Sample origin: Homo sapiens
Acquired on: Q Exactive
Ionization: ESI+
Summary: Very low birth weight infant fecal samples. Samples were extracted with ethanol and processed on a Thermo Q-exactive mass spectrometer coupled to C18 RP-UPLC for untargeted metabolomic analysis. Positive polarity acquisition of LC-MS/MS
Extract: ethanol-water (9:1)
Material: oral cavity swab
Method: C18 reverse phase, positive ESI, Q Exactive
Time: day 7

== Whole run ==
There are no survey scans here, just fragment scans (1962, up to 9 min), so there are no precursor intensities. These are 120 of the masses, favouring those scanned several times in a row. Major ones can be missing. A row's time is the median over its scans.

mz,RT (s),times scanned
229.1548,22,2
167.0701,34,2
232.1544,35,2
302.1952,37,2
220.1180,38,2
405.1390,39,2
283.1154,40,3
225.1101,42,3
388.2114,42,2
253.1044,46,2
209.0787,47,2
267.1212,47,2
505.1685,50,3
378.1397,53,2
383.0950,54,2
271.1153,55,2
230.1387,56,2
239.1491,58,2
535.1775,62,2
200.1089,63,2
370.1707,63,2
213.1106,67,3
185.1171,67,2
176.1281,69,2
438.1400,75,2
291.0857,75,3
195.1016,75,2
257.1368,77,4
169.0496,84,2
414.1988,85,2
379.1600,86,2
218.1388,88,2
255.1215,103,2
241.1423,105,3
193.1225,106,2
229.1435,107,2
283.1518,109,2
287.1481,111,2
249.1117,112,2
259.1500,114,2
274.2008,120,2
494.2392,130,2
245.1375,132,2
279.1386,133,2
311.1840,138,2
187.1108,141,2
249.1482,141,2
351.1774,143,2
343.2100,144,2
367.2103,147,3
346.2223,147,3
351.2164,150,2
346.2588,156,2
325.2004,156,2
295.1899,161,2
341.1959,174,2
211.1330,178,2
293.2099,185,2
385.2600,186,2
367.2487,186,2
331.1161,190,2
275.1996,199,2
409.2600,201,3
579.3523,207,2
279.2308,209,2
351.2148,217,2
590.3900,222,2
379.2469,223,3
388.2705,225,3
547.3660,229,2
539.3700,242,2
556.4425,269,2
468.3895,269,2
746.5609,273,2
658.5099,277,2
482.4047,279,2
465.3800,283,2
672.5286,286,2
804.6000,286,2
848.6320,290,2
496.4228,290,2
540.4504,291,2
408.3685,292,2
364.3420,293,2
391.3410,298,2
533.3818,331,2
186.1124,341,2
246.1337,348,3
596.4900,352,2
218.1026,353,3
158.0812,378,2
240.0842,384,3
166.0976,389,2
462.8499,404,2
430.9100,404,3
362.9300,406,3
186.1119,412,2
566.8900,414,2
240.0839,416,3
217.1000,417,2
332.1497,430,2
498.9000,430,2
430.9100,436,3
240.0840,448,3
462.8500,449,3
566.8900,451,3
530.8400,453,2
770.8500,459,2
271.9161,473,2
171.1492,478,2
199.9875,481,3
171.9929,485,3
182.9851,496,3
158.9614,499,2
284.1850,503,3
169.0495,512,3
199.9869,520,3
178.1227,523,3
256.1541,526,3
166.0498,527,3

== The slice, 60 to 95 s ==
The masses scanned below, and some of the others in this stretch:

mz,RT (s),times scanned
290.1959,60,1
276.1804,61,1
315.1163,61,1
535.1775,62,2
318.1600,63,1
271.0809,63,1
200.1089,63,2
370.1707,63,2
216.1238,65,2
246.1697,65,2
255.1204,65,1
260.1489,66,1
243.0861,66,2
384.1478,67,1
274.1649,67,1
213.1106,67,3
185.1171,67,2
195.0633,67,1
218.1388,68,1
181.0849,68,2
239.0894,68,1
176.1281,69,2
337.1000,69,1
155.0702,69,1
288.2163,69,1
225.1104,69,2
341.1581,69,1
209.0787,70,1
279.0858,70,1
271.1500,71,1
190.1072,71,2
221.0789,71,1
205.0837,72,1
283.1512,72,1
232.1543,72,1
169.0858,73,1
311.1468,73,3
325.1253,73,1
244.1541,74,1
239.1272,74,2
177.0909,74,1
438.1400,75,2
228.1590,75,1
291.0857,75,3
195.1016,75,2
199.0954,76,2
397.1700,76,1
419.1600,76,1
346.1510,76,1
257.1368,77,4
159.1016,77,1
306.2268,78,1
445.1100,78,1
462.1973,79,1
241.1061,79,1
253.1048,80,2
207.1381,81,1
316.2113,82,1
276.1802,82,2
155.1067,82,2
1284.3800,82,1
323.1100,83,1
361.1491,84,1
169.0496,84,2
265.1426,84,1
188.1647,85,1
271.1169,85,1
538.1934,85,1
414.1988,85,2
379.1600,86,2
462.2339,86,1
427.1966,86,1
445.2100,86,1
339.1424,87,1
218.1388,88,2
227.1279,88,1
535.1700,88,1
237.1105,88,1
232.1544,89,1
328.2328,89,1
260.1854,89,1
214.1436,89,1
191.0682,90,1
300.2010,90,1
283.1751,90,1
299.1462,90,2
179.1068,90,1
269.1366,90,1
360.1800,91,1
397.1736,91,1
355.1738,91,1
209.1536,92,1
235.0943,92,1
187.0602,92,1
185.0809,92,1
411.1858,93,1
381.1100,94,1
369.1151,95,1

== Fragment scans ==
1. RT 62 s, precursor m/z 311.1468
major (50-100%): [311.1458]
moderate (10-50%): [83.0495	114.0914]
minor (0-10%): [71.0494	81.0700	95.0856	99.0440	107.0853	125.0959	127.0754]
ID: By mass alone: 107.0853 C8H11+, 95.0856 C7H11+, 83.0495 C5H7O+, 81.0700 C6H9+. No formula scored well. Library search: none.

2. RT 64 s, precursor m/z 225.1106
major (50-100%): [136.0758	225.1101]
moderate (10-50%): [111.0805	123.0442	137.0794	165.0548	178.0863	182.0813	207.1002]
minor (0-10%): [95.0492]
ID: Ion formula probably C10H18NaO4+. A better scan would help confirm this. Some main peaks are unassigned, so the spectrum may be mixed.

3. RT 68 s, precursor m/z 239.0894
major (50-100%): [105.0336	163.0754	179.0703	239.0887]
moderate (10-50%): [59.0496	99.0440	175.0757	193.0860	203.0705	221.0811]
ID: By mass alone: 59.0496 C3H7O+. Candidate ion formulas, none certain: C6H16N4O4P+ 0.34. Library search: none.

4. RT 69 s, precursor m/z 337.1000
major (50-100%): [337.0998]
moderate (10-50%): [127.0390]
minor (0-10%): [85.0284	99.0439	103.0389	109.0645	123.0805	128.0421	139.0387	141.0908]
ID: By mass alone: 103.0389 C4H7O3+, 85.0284 C4H5O2+. No formula scored well. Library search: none.

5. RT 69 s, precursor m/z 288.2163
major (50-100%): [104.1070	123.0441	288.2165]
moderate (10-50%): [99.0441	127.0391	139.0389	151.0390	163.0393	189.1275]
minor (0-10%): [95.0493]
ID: Ion formula probably C15H30NO4+. A better scan would help confirm this. Confidence 0.73.
Annotated peaks: m/z 95.0493 C6H7O+; m/z 99.0441 C5H7O2+ loss of C10H23NO2; m/z 104.1070 C5H14NO+ loss of C10H16O3; m/z 123.0441 C7H7O2+; m/z 127.0391 C6H7O3+; m/z 139.0389 C7H7O3+; m/z 189.1275 C13H17O+; m/z 288.2165 C15H30NO4+ precursor

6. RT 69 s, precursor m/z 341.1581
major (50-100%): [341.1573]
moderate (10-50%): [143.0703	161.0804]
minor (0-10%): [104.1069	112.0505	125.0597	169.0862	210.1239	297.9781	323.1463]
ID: Mass differences fit H2O to 323.1463. By mass alone: 104.1069 C5H14NO+. No formula scored well. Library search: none.

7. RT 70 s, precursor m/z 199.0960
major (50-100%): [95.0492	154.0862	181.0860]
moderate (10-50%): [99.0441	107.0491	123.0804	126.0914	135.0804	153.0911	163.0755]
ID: C10H15O4+; most likely C10H14O4 as [M+H]+. No structure assigned. Confidence 0.90.
Annotated peaks: m/z 95.0492 C6H7O+ loss of C4H8O3; m/z 99.0441 C5H7O2+ loss of C5H8O2; m/z 107.0491 C7H7O+ loss of C3H8O3; m/z 153.0911 C9H13O2+ loss of CH2O2; m/z 163.0755 C10H11O2+ loss of 2 H2O; m/z 181.0860 C10H13O3+ loss of H2O

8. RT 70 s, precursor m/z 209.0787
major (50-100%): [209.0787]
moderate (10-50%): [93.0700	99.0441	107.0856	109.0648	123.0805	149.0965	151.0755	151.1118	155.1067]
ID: Ion formula probably C9H14NaO4+. Another ion of the same compound would help confirm this. Confidence 0.64.
Annotated peaks: m/z 93.0700 C7H9+ loss of C2H5NaO4; m/z 99.0441 C5H7O2+ loss of C4H7NaO2; m/z 107.0856 C8H11+ loss of CH3NaO4; m/z 109.0648 C7H9O+ loss of C2H5NaO3; m/z 151.0755 C9H11O2+; m/z 209.0787 C9H14NaO4+ precursor

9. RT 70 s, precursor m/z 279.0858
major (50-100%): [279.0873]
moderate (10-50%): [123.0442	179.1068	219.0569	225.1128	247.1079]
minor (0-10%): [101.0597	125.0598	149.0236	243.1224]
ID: Ion formula probably C14H15O6+. Confidence 0.58.
Annotated peaks: m/z 101.0597 C5H9O2+ loss of C9H6O4; m/z 123.0442 C7H7O2+ loss of C7H8O4; m/z 125.0598 C7H9O2+ loss of C7H6O4; m/z 149.0236 C8H5O3+ loss of C6H10O3; m/z 179.1068 C11H15O2+ loss of C3O4; m/z 279.0873 C14H15O6+ precursor

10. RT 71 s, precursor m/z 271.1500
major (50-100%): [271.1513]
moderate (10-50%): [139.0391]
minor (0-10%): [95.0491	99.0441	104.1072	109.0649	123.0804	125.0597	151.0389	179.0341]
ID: Ion formula probably C12H24NaO5+. Confidence 0.65.
Annotated peaks: m/z 95.0491 C6H7O+; m/z 99.0441 C5H7O2+; m/z 109.0649 C7H9O+; m/z 125.0597 C7H9O2+; m/z 271.1513 C12H24NaO5+ precursor

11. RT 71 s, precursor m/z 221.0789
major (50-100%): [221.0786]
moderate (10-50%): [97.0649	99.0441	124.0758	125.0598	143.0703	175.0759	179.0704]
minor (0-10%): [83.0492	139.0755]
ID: Elutes with scan 7, and together they fit one molecule, C10H14O4, as [M+H]+ there and [M+Na]+ here. The ion is then C10H14NaO4+.
Annotated peaks: m/z 83.0492 C5H7O+ loss of C5H7NaO3; m/z 97.0649 C6H9O+ loss of C4H5NaO3; m/z 99.0441 C5H7O2+ loss of C5H7NaO2; m/z 125.0598 C7H9O2+ loss of C3H5NaO2; m/z 139.0755 C8H11O2+ loss of C2H3NaO2; m/z 143.0703 C7H11O3+ loss of C3H3NaO; m/z 179.0704 C10H11O3+; m/z 221.0786 C10H14NaO4+ precursor
Ranked candidates for C10H14O4 [M+Na]+: 3,4-diacetylhexane-2,5-dione, CC(=O)C(C(C)=O)C(C(C)=O)C(C)=O: 10%; none of these: 90%

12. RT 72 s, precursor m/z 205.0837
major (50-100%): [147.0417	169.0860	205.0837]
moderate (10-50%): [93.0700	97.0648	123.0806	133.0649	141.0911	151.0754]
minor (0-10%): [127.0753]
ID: Ion formula probably C10H14NaO3+. A better scan would help confirm this. Confidence 0.79.
Annotated peaks: m/z 93.0700 C7H9+ loss of C3H5NaO3; m/z 97.0648 C6H9O+ loss of C4H5NaO2; m/z 127.0753 C7H11O2+ loss of C3H3NaO; m/z 133.0649 C9H9O+; m/z 141.0911 C8H13O2+ loss of C2HNaO; m/z 147.0417 C7H8NaO2+ loss of C3H6O; m/z 151.0754 C9H11O2+ loss of CH3NaO; m/z 169.0860 C9H13O3+ loss of CHNa; m/z 205.0837 C10H14NaO3+ precursor

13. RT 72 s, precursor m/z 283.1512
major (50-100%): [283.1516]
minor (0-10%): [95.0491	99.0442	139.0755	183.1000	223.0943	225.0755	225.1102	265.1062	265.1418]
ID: C13H24NaO5+; most likely C13H24O5 as [M+Na]+. No structure assigned. Confidence 0.77.
Annotated peaks: m/z 95.0491 C6H7O+; m/z 99.0442 C5H7O2+ loss of C8H17NaO3; m/z 139.0755 C8H11O2+; m/z 183.1000 C8H16NaO3+ loss of C5H8O2; m/z 223.0943 C10H16NaO4+ loss of C3H8O; m/z 225.1102 C10H18NaO4+ loss of C3H6O; m/z 265.1418 C13H22NaO4+ loss of H2O; m/z 283.1516 C13H24NaO5+ precursor

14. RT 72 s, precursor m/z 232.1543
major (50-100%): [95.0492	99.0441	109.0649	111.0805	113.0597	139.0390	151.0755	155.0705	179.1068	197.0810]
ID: Ion formula probably C11H22NO4+. Confidence 0.83.
Annotated peaks: m/z 95.0492 C6H7O+; m/z 99.0441 C5H7O2+ loss of C6H15NO2; m/z 109.0649 C7H9O+; m/z 111.0805 C7H11O+ loss of C4H11NO3; m/z 113.0597 C6H9O2+ loss of C5H13NO2; m/z 151.0755 C9H11O2+; m/z 155.0705 C8H11O3+; m/z 179.1068 C11H15O2+ loss of 2 H2O + NH3

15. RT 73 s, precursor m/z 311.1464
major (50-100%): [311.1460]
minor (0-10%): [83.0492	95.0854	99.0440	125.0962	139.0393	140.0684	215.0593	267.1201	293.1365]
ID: Mass differences fit H2O to 293.1365. By mass alone: 95.0854 C7H11+. No formula scored well. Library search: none.

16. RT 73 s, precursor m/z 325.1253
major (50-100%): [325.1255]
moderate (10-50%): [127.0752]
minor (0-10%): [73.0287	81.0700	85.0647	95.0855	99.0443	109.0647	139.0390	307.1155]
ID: Ion formula probably C14H22NaO7+. A better scan would help confirm this. Confidence 0.70.
Annotated peaks: m/z 73.0287 C3H5O2+; m/z 81.0700 C6H9+; m/z 85.0647 C5H9O+; m/z 95.0855 C7H11+; m/z 99.0443 C5H7O2+; m/z 109.0647 C7H9O+; m/z 127.0752 C7H11O2+ loss of C7H11NaO5; m/z 139.0390 C7H7O3+ loss of C7H15NaO4; m/z 307.1155 C14H20NaO6+ loss of H2O; m/z 325.1255 C14H22NaO7+ precursor
Ranked candidates for C14H22O7 [M+Na]+: CCC(CC(O)C(O)C(O)C1CC=CC(=O)O1)OC(C)=O: 10%; none of these: 90%

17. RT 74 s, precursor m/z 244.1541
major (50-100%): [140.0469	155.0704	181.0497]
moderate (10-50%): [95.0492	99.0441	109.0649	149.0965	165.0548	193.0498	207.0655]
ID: C12H22NO4+; most likely C12H18O4 as [M+NH4]+. No structure assigned. Confidence 0.80.
Annotated peaks: m/z 95.0492 C6H7O+ loss of C6H15NO3; m/z 99.0441 C5H7O2+ loss of C7H15NO2; m/z 109.0649 C7H9O+ loss of C5H13NO3; m/z 140.0469 C7H8O3+•; m/z 149.0965 C10H13O+; m/z 155.0704 C8H11O3+ loss of C4H11NO

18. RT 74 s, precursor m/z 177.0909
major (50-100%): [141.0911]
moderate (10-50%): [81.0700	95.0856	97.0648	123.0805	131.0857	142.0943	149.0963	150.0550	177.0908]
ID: Composition C11H13O2+; not identified further.

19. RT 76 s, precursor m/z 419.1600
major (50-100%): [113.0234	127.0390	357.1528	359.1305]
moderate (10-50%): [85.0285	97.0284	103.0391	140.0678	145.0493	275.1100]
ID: By mass alone: 113.0234 C5H5O3+, 103.0391 C4H7O3+, 85.0285 C4H5O2+. No formula scored well. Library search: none.

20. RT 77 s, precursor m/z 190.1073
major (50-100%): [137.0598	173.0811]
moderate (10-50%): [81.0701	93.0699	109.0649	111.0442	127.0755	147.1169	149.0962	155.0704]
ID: C8H16NO4+; most likely C8H12O4 as [M+NH4]+. No structure assigned. Confidence 0.92.
Annotated peaks: m/z 81.0701 C6H9+ loss of C2H7NO4; m/z 93.0699 C7H9+; m/z 109.0649 C7H9O+; m/z 111.0442 C6H7O2+; m/z 127.0755 C7H11O2+ loss of CH5NO2; m/z 137.0598 C8H9O2+ loss of 2 H2O + NH3; m/z 155.0704 C8H11O3+ loss of H2O + NH3; m/z 173.0811 C8H13O4+ loss of NH3

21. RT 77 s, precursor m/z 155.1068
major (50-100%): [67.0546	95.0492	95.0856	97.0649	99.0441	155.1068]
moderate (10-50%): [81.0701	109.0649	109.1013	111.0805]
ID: Composition C9H15O2+; not identified further. Confidence 1.00.
Annotated peaks: m/z 67.0546 C5H7+ loss of C4H8O2; m/z 81.0701 C6H9+ loss of C3H6O2; m/z 95.0492 C6H7O+ loss of C3H8O; m/z 95.0856 C7H11+ loss of C2H4O2; m/z 97.0649 C6H9O+ loss of C3H6O; m/z 99.0441 C5H7O2+ loss of C4H8; m/z 109.0649 C7H9O+ loss of C2H6O; m/z 109.1013 C8H13+ loss of CH2O2; m/z 111.0805 C7H11O+ loss of C2H4O; m/z 155.1068 C9H15O2+ precursor

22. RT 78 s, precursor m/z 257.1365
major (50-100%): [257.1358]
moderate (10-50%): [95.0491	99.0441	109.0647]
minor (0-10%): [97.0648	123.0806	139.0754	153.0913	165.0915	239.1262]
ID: Mass differences fit H2O to 239.1262. No formula scored well. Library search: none.

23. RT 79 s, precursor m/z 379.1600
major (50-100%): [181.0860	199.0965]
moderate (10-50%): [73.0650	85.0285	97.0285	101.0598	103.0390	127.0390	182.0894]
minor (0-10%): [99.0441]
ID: C16H27O10+; most likely C16H26O10 as [M+H]+. No structure assigned. Confidence 0.75.
Annotated peaks: m/z 73.0650 C4H9O+; m/z 85.0285 C4H5O2+; m/z 97.0285 C5H5O2+; m/z 99.0441 C5H7O2+; m/z 101.0598 C5H9O2+; m/z 103.0390 C4H7O3+; m/z 127.0390 C6H7O3+; m/z 181.0860 C10H13O3+ loss of C6H14O7; m/z 199.0965 C10H15O4+ loss of C6H12O6

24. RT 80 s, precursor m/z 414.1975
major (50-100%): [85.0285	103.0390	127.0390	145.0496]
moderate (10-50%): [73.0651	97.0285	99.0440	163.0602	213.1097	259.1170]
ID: C16H32NO11+; most likely C16H28O11 as [M+NH4]+. No structure assigned. Confidence 0.98.
Annotated peaks: m/z 73.0651 C4H9O+; m/z 85.0285 C4H5O2+; m/z 97.0285 C5H5O2+; m/z 99.0440 C5H7O2+; m/z 103.0390 C4H7O3+; m/z 127.0390 C6H7O3+; m/z 145.0496 C6H9O4+; m/z 163.0602 C6H11O5+

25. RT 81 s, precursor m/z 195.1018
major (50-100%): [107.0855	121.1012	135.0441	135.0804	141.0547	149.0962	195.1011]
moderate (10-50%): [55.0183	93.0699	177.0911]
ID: Composition C11H15O3+; not identified further. Confidence 0.92.
Annotated peaks: m/z 55.0183 C3H3O+ loss of C8H12O2; m/z 93.0699 C7H9+ loss of C4H6O3; m/z 107.0855 C8H11+ loss of C3H4O3; m/z 135.0441 C8H7O2+ loss of C3H8O; m/z 141.0547 C7H9O3+ loss of C4H6; m/z 149.0962 C10H13O+ loss of CH2O2; m/z 177.0911 C11H13O2+ loss of H2O; m/z 195.1011 C11H15O3+ precursor

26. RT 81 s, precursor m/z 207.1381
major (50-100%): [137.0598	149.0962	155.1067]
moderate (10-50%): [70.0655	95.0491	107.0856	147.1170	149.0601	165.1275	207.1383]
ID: Mass differences fit C2H2O to 165.1275, C2H4O2 to 147.1170. By mass alone: 147.1170 C11H15+, 107.0856 C8H11+, 70.0655 C4H8N+. No formula scored well. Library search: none.

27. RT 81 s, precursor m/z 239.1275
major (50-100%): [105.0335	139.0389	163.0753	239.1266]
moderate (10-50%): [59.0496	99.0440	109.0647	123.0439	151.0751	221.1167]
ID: Composition C13H19O4+; not identified further. A better scan would help confirm this. Confidence 0.97.
Annotated peaks: m/z 59.0496 C3H7O+ loss of C10H12O3; m/z 99.0440 C5H7O2+ loss of C8H12O2; m/z 105.0335 C7H5O+ loss of C6H14O3; m/z 109.0647 C7H9O+ loss of C6H10O3; m/z 123.0439 C7H7O2+ loss of C6H12O2; m/z 139.0389 C7H7O3+ loss of C6H12O; m/z 151.0751 C9H11O2+ loss of C4H8O2; m/z 163.0753 C10H11O2+ loss of C3H8O2; m/z 221.1167 C13H17O3+ loss of H2O; m/z 239.1266 C13H19O4+ precursor

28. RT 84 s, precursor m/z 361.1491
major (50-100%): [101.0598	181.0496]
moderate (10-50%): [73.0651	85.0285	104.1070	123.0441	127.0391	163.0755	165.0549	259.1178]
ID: Appears at about the same time as scan 23, and together they fit one molecule, C16H26O10, as [M+H]+ there and [M+H-H2O]+ here. The ion is then C16H25O9+.
Annotated peaks: m/z 73.0651 C4H9O+; m/z 85.0285 C4H5O2+; m/z 101.0598 C5H9O2+; m/z 123.0441 C7H7O2+; m/z 127.0391 C6H7O3+; m/z 163.0755 C10H11O2+ loss of C6H14O7; m/z 165.0549 C9H9O3+ loss of C7H16O6; m/z 181.0496 C9H9O4+ loss of C7H16O5; m/z 259.1178 C12H19O6+ loss of C4H6O3

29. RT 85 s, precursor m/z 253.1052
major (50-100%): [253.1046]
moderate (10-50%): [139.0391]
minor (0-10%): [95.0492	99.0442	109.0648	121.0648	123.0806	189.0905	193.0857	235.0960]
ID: C11H18NaO5+; most likely C11H18O5 as [M+Na]+. No structure assigned. A better scan would help confirm this. Confidence 0.86.
Annotated peaks: m/z 95.0492 C6H7O+ loss of C5H11NaO4; m/z 99.0442 C5H7O2+ loss of C6H11NaO3; m/z 109.0648 C7H9O+ loss of C4H9NaO4; m/z 121.0648 C8H9O+; m/z 139.0391 C7H7O3+; m/z 193.0857 C11H13O3+; m/z 253.1046 C11H18NaO5+ precursor

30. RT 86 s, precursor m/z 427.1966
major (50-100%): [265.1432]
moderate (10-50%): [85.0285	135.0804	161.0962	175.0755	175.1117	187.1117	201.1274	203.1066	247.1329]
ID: C21H31O9+; most likely C21H30O9 as [M+H]+. No structure assigned. Confidence 0.95.
Annotated peaks: m/z 85.0285 C4H5O2+; m/z 161.0962 C11H13O+; m/z 175.0755 C11H11O2+; m/z 175.1117 C12H15O+; m/z 187.1117 C13H15O+; m/z 201.1274 C14H17O+; m/z 203.1066 C13H15O2+; m/z 247.1329 C15H19O3+ loss of C6H12O6; m/z 265.1432 C15H21O4+ loss of C6H10O5

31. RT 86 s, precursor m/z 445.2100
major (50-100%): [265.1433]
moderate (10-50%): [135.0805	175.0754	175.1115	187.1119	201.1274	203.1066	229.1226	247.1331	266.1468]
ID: [M+H]+ of C21H32O10; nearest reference CC(C=CC1(O)C2(C)COC1(C)CC(OC1OC(CO)C(O)C(O)C1O)C2)=CC(=O)O, or a close isomer. (Lipids and lipid-like molecules / Prenol lipids).
Annotated peaks: m/z 175.0754 C11H11O2+; m/z 187.1119 C13H15O+; m/z 201.1274 C14H17O+; m/z 229.1226 C15H17O2+; m/z 247.1331 C15H19O3+ loss of C6H14O7; m/z 265.1433 C15H21O4+ loss of C6H12O6

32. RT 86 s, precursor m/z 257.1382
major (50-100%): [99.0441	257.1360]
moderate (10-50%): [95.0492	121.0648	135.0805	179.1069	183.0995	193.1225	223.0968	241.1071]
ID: Mass differences fit CH2O2 + H2O to 193.1225. No formula scored well. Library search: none.

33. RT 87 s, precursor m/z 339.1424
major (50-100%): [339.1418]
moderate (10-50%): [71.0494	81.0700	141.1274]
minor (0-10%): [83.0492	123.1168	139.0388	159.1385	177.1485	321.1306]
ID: Ion formula probably C15H24NaO7+. A better scan would help confirm this. Confidence 0.76.
Annotated peaks: m/z 71.0494 C4H7O+; m/z 81.0700 C6H9+; m/z 83.0492 C5H7O+; m/z 123.1168 C9H15+; m/z 139.0388 C7H7O3+; m/z 141.1274 C9H17O+ loss of C6H7NaO6; m/z 159.1385 C9H19O2+ loss of C6H5NaO5; m/z 177.1485 C9H21O3+ loss of C6H3NaO4; m/z 321.1306 C15H22NaO6+ loss of H2O; m/z 339.1418 C15H24NaO7+ precursor

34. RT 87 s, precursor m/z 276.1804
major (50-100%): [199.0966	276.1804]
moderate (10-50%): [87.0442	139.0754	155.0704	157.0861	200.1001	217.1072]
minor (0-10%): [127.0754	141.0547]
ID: Composition C13H26NO5+; not identified further. Confidence 0.99.
Annotated peaks: m/z 87.0442 C4H7O2+ loss of C9H19NO3; m/z 127.0754 C7H11O2+ loss of C6H15NO3; m/z 139.0754 C8H11O2+; m/z 141.0547 C7H9O3+; m/z 157.0861 C8H13O3+ loss of C5H13NO2; m/z 199.0966 C10H15O4+; m/z 217.1072 C10H17O5+ loss of C3H9N; m/z 276.1804 C13H26NO5+ precursor

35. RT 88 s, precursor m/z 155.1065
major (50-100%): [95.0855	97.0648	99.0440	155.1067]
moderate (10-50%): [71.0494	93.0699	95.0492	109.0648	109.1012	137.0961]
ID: Composition C9H15O2+; not identified further. Confidence 1.00.
Annotated peaks: m/z 71.0494 C4H7O+ loss of C5H8O; m/z 93.0699 C7H9+ loss of C2H6O2; m/z 95.0492 C6H7O+ loss of C3H8O; m/z 95.0855 C7H11+ loss of C2H4O2; m/z 97.0648 C6H9O+ loss of C3H6O; m/z 99.0440 C5H7O2+ loss of C4H8; m/z 109.0648 C7H9O+ loss of C2H6O; m/z 109.1012 C8H13+ loss of CH2O2; m/z 137.0961 C9H13O+ loss of H2O; m/z 155.1067 C9H15O2+ precursor

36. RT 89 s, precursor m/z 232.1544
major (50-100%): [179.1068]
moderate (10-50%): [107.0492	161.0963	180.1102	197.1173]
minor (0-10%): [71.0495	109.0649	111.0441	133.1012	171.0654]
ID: C11H22NO4+; most likely C11H18O4 as [M+NH4]+. No structure assigned. Confidence 0.99.
Annotated peaks: m/z 71.0495 C4H7O+ loss of C7H15NO3; m/z 107.0492 C7H7O+; m/z 109.0649 C7H9O+; m/z 111.0441 C6H7O2+; m/z 161.0963 C11H13O+; m/z 179.1068 C11H15O2+ loss of 2 H2O + NH3; m/z 197.1173 C11H17O3+ loss of H2O + NH3

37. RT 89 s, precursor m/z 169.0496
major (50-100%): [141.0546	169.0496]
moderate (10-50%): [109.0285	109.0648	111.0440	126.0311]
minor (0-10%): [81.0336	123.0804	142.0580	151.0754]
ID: C8H9O4+; most likely C8H8O4 as [M+H]+. No structure assigned. Confidence 0.82.
Annotated peaks: m/z 81.0336 C5H5O+ loss of C3H4O3; m/z 109.0285 C6H5O2+ loss of C2H4O2; m/z 111.0440 C6H7O2+ loss of C2H2O2; m/z 126.0311 C6H6O3+•; m/z 141.0546 C7H9O3+ loss of CO; m/z 169.0496 C8H9O4+ precursor

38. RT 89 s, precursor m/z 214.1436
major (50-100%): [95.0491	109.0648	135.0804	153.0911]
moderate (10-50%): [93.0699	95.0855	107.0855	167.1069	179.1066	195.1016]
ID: C11H20NO3+; most likely C11H16O3 as [M+NH4]+. No structure assigned. Confidence 0.93.
Annotated peaks: m/z 93.0699 C7H9+ loss of C4H11NO3; m/z 95.0491 C6H7O+ loss of C5H13NO2; m/z 95.0855 C7H11+ loss of C4H9NO3; m/z 107.0855 C8H11+ loss of C3H9NO3; m/z 109.0648 C7H9O+ loss of C4H11NO2; m/z 153.0911 C9H13O2+ loss of C2H7NO; m/z 167.1069 C10H15O2+ loss of CH5NO; m/z 179.1066 C11H15O2+ loss of H2O + NH3

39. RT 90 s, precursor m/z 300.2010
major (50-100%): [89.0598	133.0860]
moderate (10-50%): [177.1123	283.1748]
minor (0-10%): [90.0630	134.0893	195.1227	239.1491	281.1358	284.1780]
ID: [M+NH4]+ of C12H26O7: Hexaethylene glycol, OCCOCCOCCOCCOCCOCCO. Confidence 0.94. Class: Organooxygen compounds.
Annotated peaks: m/z 89.0598 C4H9O2+ (piece *CCOCCO); m/z 283.1748 C12H27O7+ loss of NH3
Ranked candidates for C12H26O7 [M+NH4]+: Hexaethylene glycol, OCCOCCOCCOCCOCCOCCO: 94%; none of these: 6%

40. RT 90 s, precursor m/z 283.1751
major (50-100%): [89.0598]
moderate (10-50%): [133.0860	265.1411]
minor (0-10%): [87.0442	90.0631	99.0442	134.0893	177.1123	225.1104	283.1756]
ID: Elutes with scan 39, and together they fit one molecule, C12H26O7, as [M+NH4]+ there and [M+H]+ here. Hexaethylene glycol, C12H26O7, [M+H]+, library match (level 2). SMILES OCCOCCOCCOCCOCCOCCO. Belongs to Organooxygen compounds.
Annotated peaks: m/z 87.0442 C4H7O2+; m/z 89.0598 C4H9O2+ (piece *CCOCCO); m/z 177.1123 C8H17O4+ (piece *CCOCCOCCOCCO); m/z 283.1756 C12H27O7+ precursor

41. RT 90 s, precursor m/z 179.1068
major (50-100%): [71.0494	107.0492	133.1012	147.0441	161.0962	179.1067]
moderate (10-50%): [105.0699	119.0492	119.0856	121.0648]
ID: Comes out with scan 36, and the two masses fit one molecule, C11H18O4, as [M+NH4]+ there and [M+H-2H2O]+ here. The ion is then C11H15O2+.
Annotated peaks: m/z 71.0494 C4H7O+ loss of C7H8O; m/z 105.0699 C8H9+ loss of C3H6O2; m/z 107.0492 C7H7O+ loss of C4H8O; m/z 119.0492 C8H7O+ loss of C3H8O; m/z 119.0856 C9H11+ loss of C2H4O2; m/z 121.0648 C8H9O+ loss of C3H6O; m/z 161.0962 C11H13O+ loss of H2O; m/z 179.1067 C11H15O2+ precursor

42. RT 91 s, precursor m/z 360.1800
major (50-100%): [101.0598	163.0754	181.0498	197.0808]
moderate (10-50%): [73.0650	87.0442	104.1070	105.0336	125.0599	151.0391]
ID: Ion formula probably C20H26NO5+. Confidence 0.84.
Annotated peaks: m/z 73.0650 C4H9O+; m/z 87.0442 C4H7O2+; m/z 101.0598 C5H9O2+; m/z 104.1070 C5H14NO+; m/z 105.0336 C7H5O+; m/z 125.0599 C7H9O2+; m/z 151.0391 C8H7O3+; m/z 163.0754 C10H11O2+ loss of C10H15NO3; m/z 181.0498 C9H9O4+ loss of C11H17NO; m/z 197.0808 C10H13O4+ loss of C10H13NO

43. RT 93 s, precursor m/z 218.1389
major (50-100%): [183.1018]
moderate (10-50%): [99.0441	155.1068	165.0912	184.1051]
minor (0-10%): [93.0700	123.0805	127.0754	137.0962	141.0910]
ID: C10H20NO4+; most likely C10H16O4 as [M+NH4]+. No structure assigned. Confidence 0.99.
Annotated peaks: m/z 93.0700 C7H9+; m/z 99.0441 C5H7O2+ loss of C5H13NO2; m/z 127.0754 C7H11O2+ loss of C3H9NO2; m/z 137.0962 C9H13O+; m/z 141.0910 C8H13O2+ loss of C2H7NO2; m/z 155.1068 C9H15O2+ loss of CH5NO2; m/z 165.0912 C10H13O2+ loss of 2 H2O + NH3; m/z 183.1018 C10H15O3+ loss of H2O + NH3
Ranked candidates for C10H16O4 [M+NH4]+: 6,9-dioxo-decanoic acid, CC(=O)CCC(=O)CCCCC(=O)O: 18%; none of these: 82%

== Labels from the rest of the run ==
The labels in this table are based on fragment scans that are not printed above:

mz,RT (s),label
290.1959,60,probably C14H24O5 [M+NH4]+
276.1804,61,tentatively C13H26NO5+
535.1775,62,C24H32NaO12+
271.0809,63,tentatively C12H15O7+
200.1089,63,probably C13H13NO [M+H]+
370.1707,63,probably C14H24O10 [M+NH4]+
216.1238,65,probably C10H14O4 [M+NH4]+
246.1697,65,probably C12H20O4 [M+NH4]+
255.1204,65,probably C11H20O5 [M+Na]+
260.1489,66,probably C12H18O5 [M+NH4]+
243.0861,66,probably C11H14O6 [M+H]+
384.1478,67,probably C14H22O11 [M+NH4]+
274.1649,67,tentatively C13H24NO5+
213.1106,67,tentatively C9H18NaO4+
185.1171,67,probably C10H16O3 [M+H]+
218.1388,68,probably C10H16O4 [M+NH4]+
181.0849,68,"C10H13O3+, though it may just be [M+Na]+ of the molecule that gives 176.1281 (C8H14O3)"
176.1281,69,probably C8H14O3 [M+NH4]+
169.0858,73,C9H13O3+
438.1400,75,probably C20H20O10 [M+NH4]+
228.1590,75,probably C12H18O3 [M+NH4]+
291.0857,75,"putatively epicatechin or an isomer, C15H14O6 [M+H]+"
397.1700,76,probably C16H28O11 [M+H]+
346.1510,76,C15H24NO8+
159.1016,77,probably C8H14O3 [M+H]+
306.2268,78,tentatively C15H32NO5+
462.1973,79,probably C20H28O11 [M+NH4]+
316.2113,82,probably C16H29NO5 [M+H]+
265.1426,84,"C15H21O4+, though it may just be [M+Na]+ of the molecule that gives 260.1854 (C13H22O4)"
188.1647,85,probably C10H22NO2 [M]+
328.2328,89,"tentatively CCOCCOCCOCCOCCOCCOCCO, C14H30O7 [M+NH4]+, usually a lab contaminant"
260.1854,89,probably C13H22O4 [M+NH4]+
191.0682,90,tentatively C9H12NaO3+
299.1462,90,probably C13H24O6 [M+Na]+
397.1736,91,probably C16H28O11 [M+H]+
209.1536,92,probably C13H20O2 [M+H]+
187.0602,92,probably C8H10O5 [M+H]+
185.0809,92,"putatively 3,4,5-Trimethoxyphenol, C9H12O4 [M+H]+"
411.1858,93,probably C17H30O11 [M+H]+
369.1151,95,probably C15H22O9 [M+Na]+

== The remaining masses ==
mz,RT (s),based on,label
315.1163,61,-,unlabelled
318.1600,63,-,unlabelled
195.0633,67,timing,probably [M+Na]+ of the molecule that gives 190.1072 (C8H12O4)
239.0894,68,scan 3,unlabelled
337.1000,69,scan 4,unlabelled
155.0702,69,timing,probably [M+H-H2O]+ of the molecule that gives 190.1072 (C8H12O4)
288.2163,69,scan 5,tentatively C15H30NO4+
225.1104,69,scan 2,tentatively C10H18NaO4+ (the spectrum may be mixed)
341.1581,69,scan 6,unlabelled
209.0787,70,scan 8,tentatively C9H14NaO4+
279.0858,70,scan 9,tentatively C14H15O6+
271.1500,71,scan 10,tentatively C12H24NaO5+
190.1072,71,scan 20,probably C8H12O4 [M+NH4]+
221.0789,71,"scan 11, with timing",probably [M+Na]+ of the molecule that gives 199.0954 (C10H14O4)
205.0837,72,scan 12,tentatively C10H14NaO3+
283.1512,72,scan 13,probably C13H24O5 [M+Na]+
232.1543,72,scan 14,tentatively C11H22NO4+
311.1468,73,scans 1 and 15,unlabelled
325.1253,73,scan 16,tentatively C14H22NaO7+
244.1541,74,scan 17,probably C12H18O4 [M+NH4]+
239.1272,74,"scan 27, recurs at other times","probably C13H19O4+ (perhaps background, or a peak's tail)"
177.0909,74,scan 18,probably C11H13O2+
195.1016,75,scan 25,C11H15O3+
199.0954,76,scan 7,probably C10H14O4 [M+H]+
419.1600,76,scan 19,unlabelled
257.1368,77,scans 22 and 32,unlabelled
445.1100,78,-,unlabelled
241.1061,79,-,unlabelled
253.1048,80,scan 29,probably C11H18O5 [M+Na]+
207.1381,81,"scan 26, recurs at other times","unlabelled (perhaps background, or a peak's tail)"
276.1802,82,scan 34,C13H26NO5+
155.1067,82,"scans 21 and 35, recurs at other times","C9H15O2+ (perhaps background, or a peak's tail)"
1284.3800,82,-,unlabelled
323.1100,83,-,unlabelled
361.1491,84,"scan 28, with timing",probably [M+H-H2O]+ of the molecule that gives 379.1600 (C16H26O10)
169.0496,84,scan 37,probably C8H8O4 [M+H]+
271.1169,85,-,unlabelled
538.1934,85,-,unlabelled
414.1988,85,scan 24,probably C16H28O11 [M+NH4]+
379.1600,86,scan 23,probably C16H26O10 [M+H]+
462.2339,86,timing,probably [M+NH4]+ of the molecule that gives 445.2100 (C21H32O10)
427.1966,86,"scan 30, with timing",probably [M+H-H2O]+ of the molecule that gives 445.2100 (C21H32O10)
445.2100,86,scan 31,"tentatively CC(C=CC1(O)C2(C)COC1(C)CC(OC1OC(CO)C(O)C(O)C1O)C2)=CC(=O)O or an isomer, C21H32O10 [M+H]+"
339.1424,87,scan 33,tentatively C15H24NaO7+
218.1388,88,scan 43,probably C10H16O4 [M+NH4]+
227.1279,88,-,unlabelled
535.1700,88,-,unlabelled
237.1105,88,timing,probably [M+Na]+ of the molecule that gives 232.1544 (C11H18O4)
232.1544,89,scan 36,probably C11H18O4 [M+NH4]+
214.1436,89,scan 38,probably C11H16O3 [M+NH4]+
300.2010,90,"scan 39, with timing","probably [M+NH4]+ of the molecule that gives 283.1751 (putatively Hexaethylene glycol), usually a lab contaminant"
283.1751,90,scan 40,"putatively Hexaethylene glycol, C12H26O7 [M+H]+, usually a lab contaminant"
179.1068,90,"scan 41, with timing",probably [M+H-2H2O]+ of the molecule that gives 232.1544 (C11H18O4)
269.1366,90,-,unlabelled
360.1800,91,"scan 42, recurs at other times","tentatively C20H26NO5+ (perhaps background, or a peak's tail)"
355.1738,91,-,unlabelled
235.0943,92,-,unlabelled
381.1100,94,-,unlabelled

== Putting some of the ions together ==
- At 71 s, 3 masses probably come from one molecule, C8H12O4: 190.1072 [M+NH4]+, 195.0633 [M+Na]+ and 155.0702 [M+H-H2O]+.
- At 76 s, 2 masses probably come from one molecule, C10H14O4: 199.0954 [M+H]+ and 221.0789 [M+Na]+.
- At 86 s, 2 masses probably come from one molecule, C16H26O10: 379.1600 [M+H]+ and 361.1491 [M+H-H2O]+.
- At 86 s, 3 masses probably come from one molecule, tentatively CC(C=CC1(O)C2(C)COC1(C)CC(OC1OC(CO)C(O)C(O)C1O)C2)=CC(=O)O or an isomer (C21H32O10): 445.2100 [M+H]+, 462.2339 [M+NH4]+ and 427.1966 [M+H-H2O]+.
- At 89 s, 3 masses probably come from one molecule, C11H18O4: 232.1544 [M+NH4]+, 237.1105 [M+Na]+ and 179.1068 [M+H-2H2O]+.
- At 90 s, 2 masses probably come from one molecule, putatively Hexaethylene glycol (C12H26O7), usually a lab contaminant: 283.1751 [M+H]+ and 300.2010 [M+NH4]+.